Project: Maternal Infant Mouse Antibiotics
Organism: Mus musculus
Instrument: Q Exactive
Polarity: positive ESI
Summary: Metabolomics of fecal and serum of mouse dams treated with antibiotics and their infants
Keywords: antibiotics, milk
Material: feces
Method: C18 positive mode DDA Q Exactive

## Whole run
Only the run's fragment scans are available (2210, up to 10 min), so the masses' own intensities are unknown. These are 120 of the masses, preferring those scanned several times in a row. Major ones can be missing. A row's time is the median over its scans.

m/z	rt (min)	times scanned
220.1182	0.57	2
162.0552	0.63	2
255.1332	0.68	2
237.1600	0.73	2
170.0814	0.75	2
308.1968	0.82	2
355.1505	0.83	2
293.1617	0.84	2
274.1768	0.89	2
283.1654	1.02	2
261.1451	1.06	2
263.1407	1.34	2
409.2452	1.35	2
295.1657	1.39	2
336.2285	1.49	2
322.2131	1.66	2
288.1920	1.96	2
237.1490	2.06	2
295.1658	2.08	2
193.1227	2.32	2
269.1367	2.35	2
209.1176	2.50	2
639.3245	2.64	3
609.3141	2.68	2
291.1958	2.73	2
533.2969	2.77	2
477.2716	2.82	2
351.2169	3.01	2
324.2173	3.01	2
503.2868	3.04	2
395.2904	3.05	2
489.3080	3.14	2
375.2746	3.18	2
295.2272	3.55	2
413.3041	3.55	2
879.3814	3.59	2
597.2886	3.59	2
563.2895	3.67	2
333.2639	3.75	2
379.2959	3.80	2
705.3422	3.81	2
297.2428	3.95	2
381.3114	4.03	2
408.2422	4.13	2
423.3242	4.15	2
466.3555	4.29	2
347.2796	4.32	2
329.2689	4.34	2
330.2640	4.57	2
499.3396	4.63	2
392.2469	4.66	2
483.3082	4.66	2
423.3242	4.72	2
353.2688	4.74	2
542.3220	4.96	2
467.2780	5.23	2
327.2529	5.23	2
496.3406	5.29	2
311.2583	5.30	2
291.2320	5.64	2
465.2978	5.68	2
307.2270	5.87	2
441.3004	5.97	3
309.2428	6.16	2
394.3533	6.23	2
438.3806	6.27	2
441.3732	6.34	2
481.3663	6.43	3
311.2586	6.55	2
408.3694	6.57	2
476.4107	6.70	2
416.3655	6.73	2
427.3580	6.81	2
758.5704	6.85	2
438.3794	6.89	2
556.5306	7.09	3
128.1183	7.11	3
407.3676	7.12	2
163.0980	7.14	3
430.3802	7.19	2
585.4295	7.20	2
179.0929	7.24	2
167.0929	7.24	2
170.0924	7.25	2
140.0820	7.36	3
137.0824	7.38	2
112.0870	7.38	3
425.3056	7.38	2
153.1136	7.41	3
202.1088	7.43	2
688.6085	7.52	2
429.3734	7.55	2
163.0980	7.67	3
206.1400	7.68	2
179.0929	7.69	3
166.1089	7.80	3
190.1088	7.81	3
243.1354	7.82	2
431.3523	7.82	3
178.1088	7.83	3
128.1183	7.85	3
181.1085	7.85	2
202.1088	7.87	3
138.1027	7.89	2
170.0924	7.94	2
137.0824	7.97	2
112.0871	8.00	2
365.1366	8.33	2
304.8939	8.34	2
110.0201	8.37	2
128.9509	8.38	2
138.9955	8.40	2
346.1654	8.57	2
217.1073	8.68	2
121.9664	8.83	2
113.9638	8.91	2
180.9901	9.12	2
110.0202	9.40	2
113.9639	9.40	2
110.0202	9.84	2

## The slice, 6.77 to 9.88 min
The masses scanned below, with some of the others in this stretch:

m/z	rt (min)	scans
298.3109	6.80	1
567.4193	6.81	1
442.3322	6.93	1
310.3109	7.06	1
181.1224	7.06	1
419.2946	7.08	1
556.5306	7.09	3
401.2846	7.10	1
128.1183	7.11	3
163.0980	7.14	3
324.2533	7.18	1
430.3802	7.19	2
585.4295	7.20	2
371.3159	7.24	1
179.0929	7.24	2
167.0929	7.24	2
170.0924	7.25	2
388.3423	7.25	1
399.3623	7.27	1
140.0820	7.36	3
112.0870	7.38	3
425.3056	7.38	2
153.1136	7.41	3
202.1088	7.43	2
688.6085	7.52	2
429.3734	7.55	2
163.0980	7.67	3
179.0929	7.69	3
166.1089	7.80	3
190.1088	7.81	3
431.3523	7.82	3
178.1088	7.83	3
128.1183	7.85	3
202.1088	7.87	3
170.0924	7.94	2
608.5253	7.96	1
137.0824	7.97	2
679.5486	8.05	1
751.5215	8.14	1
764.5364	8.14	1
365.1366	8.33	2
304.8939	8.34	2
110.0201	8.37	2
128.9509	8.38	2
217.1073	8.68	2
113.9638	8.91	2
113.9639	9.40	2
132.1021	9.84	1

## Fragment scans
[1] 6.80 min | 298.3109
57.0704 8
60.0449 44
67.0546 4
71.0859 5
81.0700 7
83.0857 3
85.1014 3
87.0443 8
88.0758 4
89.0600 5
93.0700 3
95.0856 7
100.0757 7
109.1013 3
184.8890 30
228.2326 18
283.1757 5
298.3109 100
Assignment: Likely formula C19H39NO ([M+H]+, ion C19H40NO+). Estimated probability 0.95.
Peaks:
- m/z 298.3109 C19H40NO+ (precursor)
- m/z 228.2326 C14H30NO+ loss of C5H10
- m/z 109.1013 C8H13+
- m/z 100.0757 C5H10NO+ loss of C14H30
- m/z 95.0856 C7H11+
- m/z 93.0700 C7H9+
- m/z 88.0758 C4H10NO+
- m/z 85.1014 C6H13+
- m/z 83.0857 C6H11+
- m/z 81.0700 C6H9+
- m/z 71.0859 C5H11+
- m/z 67.0546 C5H7+
- m/z 60.0449 C2H6NO+
- m/z 57.0704 C4H9+

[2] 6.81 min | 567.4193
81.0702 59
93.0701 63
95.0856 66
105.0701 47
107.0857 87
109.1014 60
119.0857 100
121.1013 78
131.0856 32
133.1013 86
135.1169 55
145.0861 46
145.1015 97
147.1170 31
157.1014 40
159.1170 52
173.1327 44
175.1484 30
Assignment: Composition C40H55O2+; not identified further. Estimated probability 1.00. Class: Prenol lipids.
Peaks:
- m/z 175.1484 C13H19+
- m/z 173.1327 C13H17+
- m/z 159.1170 C12H15+
- m/z 157.1014 C12H13+
- m/z 147.1170 C11H15+
- m/z 145.1015 C11H13+
- m/z 135.1169 C10H15+
- m/z 133.1013 C10H13+
- m/z 131.0856 C10H11+
- m/z 119.0857 C9H11+
- m/z 109.1014 C8H13+
- m/z 107.0857 C8H11+
- m/z 105.0701 C8H9+
- m/z 95.0856 C7H11+
- m/z 93.0701 C7H9+
- m/z 81.0702 C6H9+

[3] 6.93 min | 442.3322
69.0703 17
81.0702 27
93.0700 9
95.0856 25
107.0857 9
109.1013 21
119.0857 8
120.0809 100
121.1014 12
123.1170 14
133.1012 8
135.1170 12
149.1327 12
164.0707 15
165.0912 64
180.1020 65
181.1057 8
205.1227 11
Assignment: Likely formula C28H43NO3 ([M+H]+, ion C28H44NO3+). Estimated probability 0.95. Class: Carboxylic acids and derivatives.
Peaks:
- m/z 205.1227 C13H17O2+
- m/z 180.1020 C10H14NO2+
- m/z 165.0912 C10H13O2+
- m/z 164.0707 C9H10NO2+
- m/z 149.1327 C11H17+
- m/z 135.1170 C10H15+
- m/z 133.1012 C10H13+
- m/z 123.1170 C9H15+
- m/z 120.0809 C8H10N+
- m/z 119.0857 C9H11+
- m/z 109.1013 C8H13+
- m/z 107.0857 C8H11+
- m/z 95.0856 C7H11+
- m/z 93.0700 C7H9+
- m/z 81.0702 C6H9+
- m/z 69.0703 C5H9+

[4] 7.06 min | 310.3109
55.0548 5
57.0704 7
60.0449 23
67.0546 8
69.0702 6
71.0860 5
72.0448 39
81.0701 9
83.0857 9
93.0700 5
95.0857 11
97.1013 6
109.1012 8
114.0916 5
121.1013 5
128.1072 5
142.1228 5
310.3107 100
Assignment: Best ion formula, uncertain: C20H40NO+. Estimated probability 0.80.
Peaks:
- m/z 310.3107 C20H40NO+ (precursor)
- m/z 142.1228 C8H16NO+ loss of C12H24
- m/z 128.1072 C7H14NO+ loss of C13H26
- m/z 114.0916 C6H12NO+ loss of C14H28
- m/z 109.1012 C8H13+
- m/z 97.1013 C7H13+
- m/z 95.0857 C7H11+
- m/z 93.0700 C7H9+
- m/z 83.0857 C6H11+
- m/z 81.0701 C6H9+
- m/z 72.0448 C3H6NO+
- m/z 71.0860 C5H11+
- m/z 69.0702 C5H9+
- m/z 67.0546 C5H7+
- m/z 60.0449 C2H6NO+
- m/z 57.0704 C4H9+
- m/z 55.0548 C4H7+

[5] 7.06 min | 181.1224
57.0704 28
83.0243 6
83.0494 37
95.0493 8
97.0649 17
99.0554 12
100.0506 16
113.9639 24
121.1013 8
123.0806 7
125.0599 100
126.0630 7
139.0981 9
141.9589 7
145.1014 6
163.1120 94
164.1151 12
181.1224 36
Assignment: Likely formula C11H16O2 ([M+H]+, ion C11H17O2+). Estimated probability 0.92.
Structure candidates for C11H16O2 [M+H]+, most likely first:
- Dihydroactinidiolide, CC1(C)CCCC2(C)OC(=O)C=C12 0.11
- 2,2-dimethyl-5,6,7,8-tetrahydro-3H-chromen-4-one, CC1(C)CC(=O)C2=C(CCCC2)O1 0.07
- 5,5-dimethyl-4-prop-2-enylcyclohexane-1,3-dione, C=CCC1C(=O)CC(=O)CC1(C)C 0.05
- 2,2-dimethyl-4,5,6,7-tetrahydro-3H-chromen-8-one, CC1(C)CCC2=C(O1)C(=O)CCC2 0.03
- 4-acetyl-3,5,5-trimethylcyclohex-2-en-1-one, CC(=O)C1C(C)=CC(=O)CC1(C)C 0.03
- something else 0.71
Peaks:
- m/z 181.1224 C11H17O2+ (precursor)
- m/z 163.1120 C11H15O+ loss of H2O
- m/z 145.1014 C11H13+ loss of 2 H2O
- m/z 125.0599 C7H9O2+ loss of C4H8
- m/z 123.0806 C8H11O+ loss of C3H6O
- m/z 97.0649 C6H9O+ loss of C5H8O
- m/z 95.0493 C6H7O+ loss of C5H10O
- m/z 83.0494 C5H7O+ loss of C6H10O
- m/z 57.0704 C4H9+ loss of C7H8O2

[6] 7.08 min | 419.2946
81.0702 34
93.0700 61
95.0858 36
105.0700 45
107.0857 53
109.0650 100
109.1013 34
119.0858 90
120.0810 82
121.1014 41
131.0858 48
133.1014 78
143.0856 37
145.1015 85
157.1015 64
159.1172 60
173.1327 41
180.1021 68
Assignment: Tentative formulas, best first: C29H39O2+ 0.71; C21H43N2O4S+ 0.28. If C29H39O2+: assigned product ions: 173.1327 C13H17+, 159.1172 C12H15+, 157.1015 C12H13+, 145.1015 C11H13+, 143.0856 C11H11+, 133.1014 C10H13+, 131.0858 C10H11+, 119.0858 C9H11+, 109.1013 C8H13+, 109.0650 C7H9O+, 107.0857 C8H11+, 105.0700 C8H9+, 95.0858 C7H11+, 93.0700 C7H9+, 81.0702 C6H9+. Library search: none.

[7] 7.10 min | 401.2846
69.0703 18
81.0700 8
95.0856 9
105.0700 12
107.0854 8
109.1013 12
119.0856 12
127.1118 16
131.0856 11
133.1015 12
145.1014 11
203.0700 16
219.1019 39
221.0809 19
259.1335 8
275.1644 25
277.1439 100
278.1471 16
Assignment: Low-mass fragments fit 145.1014 C11H13+, 133.1015 C10H13+, 131.0856 C10H11+, 127.1118 C8H15O+, 119.0856 C9H11+, 109.1013 C8H13+, 107.0854 C8H11+, 105.0700 C8H9+, 95.0856 C7H11+, 81.0700 C6H9+, 69.0703 C5H9+. Formula: undetermined. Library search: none.

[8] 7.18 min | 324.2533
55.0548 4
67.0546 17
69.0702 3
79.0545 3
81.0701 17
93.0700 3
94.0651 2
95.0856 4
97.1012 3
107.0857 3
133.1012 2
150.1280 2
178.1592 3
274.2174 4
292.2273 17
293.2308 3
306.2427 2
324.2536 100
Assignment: Composition C19H34NO3+; not identified further. Estimated probability 0.99.
Peaks:
- m/z 324.2536 C19H34NO3+ (precursor)
- m/z 306.2427 C19H32NO2+ loss of H2O
- m/z 292.2273 C18H30NO2+ loss of CH4O
- m/z 274.2174 C18H28NO+
- m/z 178.1592 C12H20N+ loss of C7H14O3
- m/z 150.1280 C10H16N+ loss of C9H18O3
- m/z 133.1012 C10H13+ loss of C9H21NO3
- m/z 107.0857 C8H11+
- m/z 97.1012 C7H13+
- m/z 95.0856 C7H11+
- m/z 94.0651 C6H8N+
- m/z 93.0700 C7H9+
- m/z 81.0701 C6H9+
- m/z 79.0545 C6H7+
- m/z 69.0702 C5H9+
- m/z 67.0546 C5H7+
- m/z 55.0548 C4H7+

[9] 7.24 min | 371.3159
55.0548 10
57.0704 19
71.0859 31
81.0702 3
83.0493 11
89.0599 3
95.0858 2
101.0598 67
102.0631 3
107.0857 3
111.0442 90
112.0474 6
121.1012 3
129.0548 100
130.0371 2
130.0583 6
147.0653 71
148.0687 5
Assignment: Level 2: Di(2-ethylhexyl) adipate | C22H42O4 | [M+H]+ | C(OC(=O)CCCCC(=O)OCC(CC)CCCC)C(CC)CCCC.
Peaks:
- m/z 147.0653 C6H11O4+
- m/z 129.0548 C6H9O3+
- m/z 111.0442 C6H7O2+
- m/z 101.0598 C5H9O2+
- m/z 83.0493 C5H7O+
- m/z 71.0859 C5H11+
- m/z 57.0704 C4H9+
- m/z 55.0548 C4H7+

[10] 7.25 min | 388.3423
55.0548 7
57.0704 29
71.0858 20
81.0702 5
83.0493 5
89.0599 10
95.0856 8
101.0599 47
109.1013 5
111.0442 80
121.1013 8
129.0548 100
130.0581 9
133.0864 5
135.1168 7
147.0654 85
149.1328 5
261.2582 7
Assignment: Appears at about the same time as scan 9, and the two masses fit one molecule, C22H42O4, as [M+H]+ there and [M+NH4]+ here. C22H42O4, seen as [M+NH4]+; assigned to Di(2-ethylhexyl) adipate, CCCCC(CC)COC(=O)CCCCC(=O)OCC(CC)CCCC. Estimated probability 0.90.
Structure candidates for C22H42O4 [M+NH4]+, most likely first:
- Di(2-ethylhexyl) adipate, CCCCC(CC)COC(=O)CCCCC(=O)OCC(CC)CCCC 0.90
- something else 0.10
Peaks:
- m/z 261.2582 C19H33+
- m/z 149.1328 C11H17+
- m/z 147.0654 C6H11O4+
- m/z 135.1168 C10H15+
- m/z 129.0548 C6H9O3+
- m/z 111.0442 C6H7O2+
- m/z 109.1013 C8H13+
- m/z 101.0599 C5H9O2+
- m/z 95.0856 C7H11+
- m/z 83.0493 C5H7O+
- m/z 81.0702 C6H9+
- m/z 71.0858 C5H11+
- m/z 57.0704 C4H9+
- m/z 55.0548 C4H7+

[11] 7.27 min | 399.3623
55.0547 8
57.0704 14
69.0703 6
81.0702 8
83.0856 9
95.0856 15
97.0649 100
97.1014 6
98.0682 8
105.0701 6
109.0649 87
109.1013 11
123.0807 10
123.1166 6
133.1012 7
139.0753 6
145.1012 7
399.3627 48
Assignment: Composition C28H47O+; not identified further. Estimated probability 1.00. Class: Steroids and steroid derivatives.
Peaks:
- m/z 399.3627 C28H47O+ (precursor)
- m/z 145.1012 C11H13+
- m/z 133.1012 C10H13+
- m/z 123.1166 C9H15+
- m/z 123.0807 C8H11O+
- m/z 109.1013 C8H13+
- m/z 109.0649 C7H9O+
- m/z 105.0701 C8H9+
- m/z 97.1014 C7H13+
- m/z 97.0649 C6H9O+
- m/z 95.0856 C7H11+
- m/z 83.0856 C6H11+
- m/z 81.0702 C6H9+
- m/z 69.0703 C5H9+
- m/z 57.0704 C4H9+
- m/z 55.0547 C4H7+

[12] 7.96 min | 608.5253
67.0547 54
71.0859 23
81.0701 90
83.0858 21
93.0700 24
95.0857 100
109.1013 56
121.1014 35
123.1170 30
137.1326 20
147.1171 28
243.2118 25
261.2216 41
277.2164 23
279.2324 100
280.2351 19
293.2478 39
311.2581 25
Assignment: Likely formula C37H66O5 ([M+NH4]+, ion C37H70NO5+). Estimated probability 0.90.
Peaks:
- m/z 311.2581 C19H35O3+
- m/z 293.2478 C19H33O2+
- m/z 279.2324 C18H31O2+
- m/z 277.2164 C18H29O2+
- m/z 261.2216 C18H29O+
- m/z 243.2118 C18H27+
- m/z 147.1171 C11H15+
- m/z 137.1326 C10H17+
- m/z 123.1170 C9H15+
- m/z 109.1013 C8H13+
- m/z 95.0857 C7H11+
- m/z 93.0700 C7H9+
- m/z 83.0858 C6H11+
- m/z 81.0701 C6H9+
- m/z 71.0859 C5H11+
- m/z 67.0547 C5H7+

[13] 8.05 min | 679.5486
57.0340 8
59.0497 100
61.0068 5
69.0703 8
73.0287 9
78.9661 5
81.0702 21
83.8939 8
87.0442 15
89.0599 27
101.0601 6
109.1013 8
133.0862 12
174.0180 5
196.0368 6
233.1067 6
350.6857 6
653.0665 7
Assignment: Best ion formula, uncertain: C39H76NaO7+.
Peaks:
- m/z 109.1013 C8H13+
- m/z 101.0601 C5H9O2+
- m/z 87.0442 C4H7O2+
- m/z 81.0702 C6H9+
- m/z 73.0287 C3H5O2+
- m/z 69.0703 C5H9+
- m/z 59.0497 C3H7O+
- m/z 57.0340 C3H5O+

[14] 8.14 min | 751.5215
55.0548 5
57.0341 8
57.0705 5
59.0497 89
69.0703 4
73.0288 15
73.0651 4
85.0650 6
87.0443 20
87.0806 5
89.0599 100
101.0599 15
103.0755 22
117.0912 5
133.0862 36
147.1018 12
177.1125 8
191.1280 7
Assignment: Tentative formulas, best first: C39H75O13+ 0.65; C40H71N4O9+ 0.14. The first would be C39H74O13 as [M+H]+. If C39H75O13+: fragment formulas: 191.1280 C9H19O4+, 177.1125 C8H17O4+, 147.1018 C7H15O3+, 133.0862 C6H13O3+, 117.0912 C6H13O2+, 103.0755 C5H11O2+, 101.0599 C5H9O2+, 89.0599 C4H9O2+, 87.0806 C5H11O+, 87.0443 C4H7O2+, 85.0650 C5H9O+, 73.0651 C4H9O+, 73.0288 C3H5O2+, 59.0497 C3H7O+, 57.0705 C4H9+, 57.0341 C3H5O+, 55.0548 C4H7+. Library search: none.

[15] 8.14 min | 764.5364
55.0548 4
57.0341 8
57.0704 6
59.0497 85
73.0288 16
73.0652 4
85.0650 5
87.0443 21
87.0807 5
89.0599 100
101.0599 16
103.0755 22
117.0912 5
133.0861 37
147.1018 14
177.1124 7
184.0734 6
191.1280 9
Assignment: Low-mass fragments fit 147.1018 C7H15O3+, 133.0861 C6H13O3+, 117.0912 C6H13O2+, 103.0755 C5H11O2+, 101.0599 C5H9O2+, 89.0599 C4H9O2+, 87.0443 C4H7O2+, 73.0288 C3H5O2+, 59.0497 C3H7O+, 57.0704 C4H9+, 57.0341 C3H5O+. Formula: undetermined. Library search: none.

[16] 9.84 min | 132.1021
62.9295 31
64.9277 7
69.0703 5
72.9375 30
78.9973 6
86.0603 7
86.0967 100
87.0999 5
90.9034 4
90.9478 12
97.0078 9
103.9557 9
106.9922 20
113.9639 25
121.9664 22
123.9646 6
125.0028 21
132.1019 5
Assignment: Likely formula C6H13NO2 ([M+H]+, ion C6H14NO2+). Much of the strong signal is not assigned to this ion.

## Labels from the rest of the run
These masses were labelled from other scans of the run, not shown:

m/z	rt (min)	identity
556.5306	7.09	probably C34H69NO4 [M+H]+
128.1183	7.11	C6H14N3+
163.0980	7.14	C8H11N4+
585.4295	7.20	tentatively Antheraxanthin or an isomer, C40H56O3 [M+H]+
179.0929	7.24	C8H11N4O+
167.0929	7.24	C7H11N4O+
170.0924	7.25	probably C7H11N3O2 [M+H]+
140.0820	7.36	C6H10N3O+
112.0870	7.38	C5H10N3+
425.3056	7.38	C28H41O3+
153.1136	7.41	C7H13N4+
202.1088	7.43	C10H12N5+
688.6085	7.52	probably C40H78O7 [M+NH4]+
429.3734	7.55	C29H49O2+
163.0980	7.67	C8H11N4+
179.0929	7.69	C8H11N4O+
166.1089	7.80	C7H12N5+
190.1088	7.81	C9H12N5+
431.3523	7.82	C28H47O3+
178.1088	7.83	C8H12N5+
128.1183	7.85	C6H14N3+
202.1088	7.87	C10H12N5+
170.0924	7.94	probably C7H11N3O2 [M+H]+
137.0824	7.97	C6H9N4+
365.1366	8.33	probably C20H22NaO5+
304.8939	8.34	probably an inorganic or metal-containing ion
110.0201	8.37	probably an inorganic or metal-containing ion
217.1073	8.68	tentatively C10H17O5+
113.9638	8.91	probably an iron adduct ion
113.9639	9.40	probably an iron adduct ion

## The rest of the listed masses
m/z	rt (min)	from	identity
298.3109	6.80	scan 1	probably C19H39NO [M+H]+
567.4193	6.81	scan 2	C40H55O2+
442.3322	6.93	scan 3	probably C28H43NO3 [M+H]+
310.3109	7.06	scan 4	tentatively C20H40NO+
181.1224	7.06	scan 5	probably C11H16O2 [M+H]+
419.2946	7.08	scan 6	unlabelled
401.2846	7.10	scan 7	unlabelled
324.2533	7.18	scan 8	C19H34NO3+
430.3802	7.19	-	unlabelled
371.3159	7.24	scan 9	putatively Di(2-ethylhexyl) adipate, C22H42O4 [M+H]+, usually a lab contaminant
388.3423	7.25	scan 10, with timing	probably [M+NH4]+ of the molecule that gives 371.3159 (putatively Di(2-ethylhexyl) adipate), usually a lab contaminant
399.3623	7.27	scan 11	C28H47O+
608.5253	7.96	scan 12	probably C37H66O5 [M+NH4]+
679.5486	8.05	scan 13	tentatively C39H76NaO7+
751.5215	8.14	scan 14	unlabelled
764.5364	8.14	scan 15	unlabelled
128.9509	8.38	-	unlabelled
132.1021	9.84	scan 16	probably C6H13NO2 [M+H]+ (the spectrum may be mixed)

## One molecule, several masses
- At 7.24 min, 2 masses probably come from one molecule, putatively Di(2-ethylhexyl) adipate (C22H42O4), usually a lab contaminant: 371.3159 [M+H]+ and 388.3423 [M+NH4]+.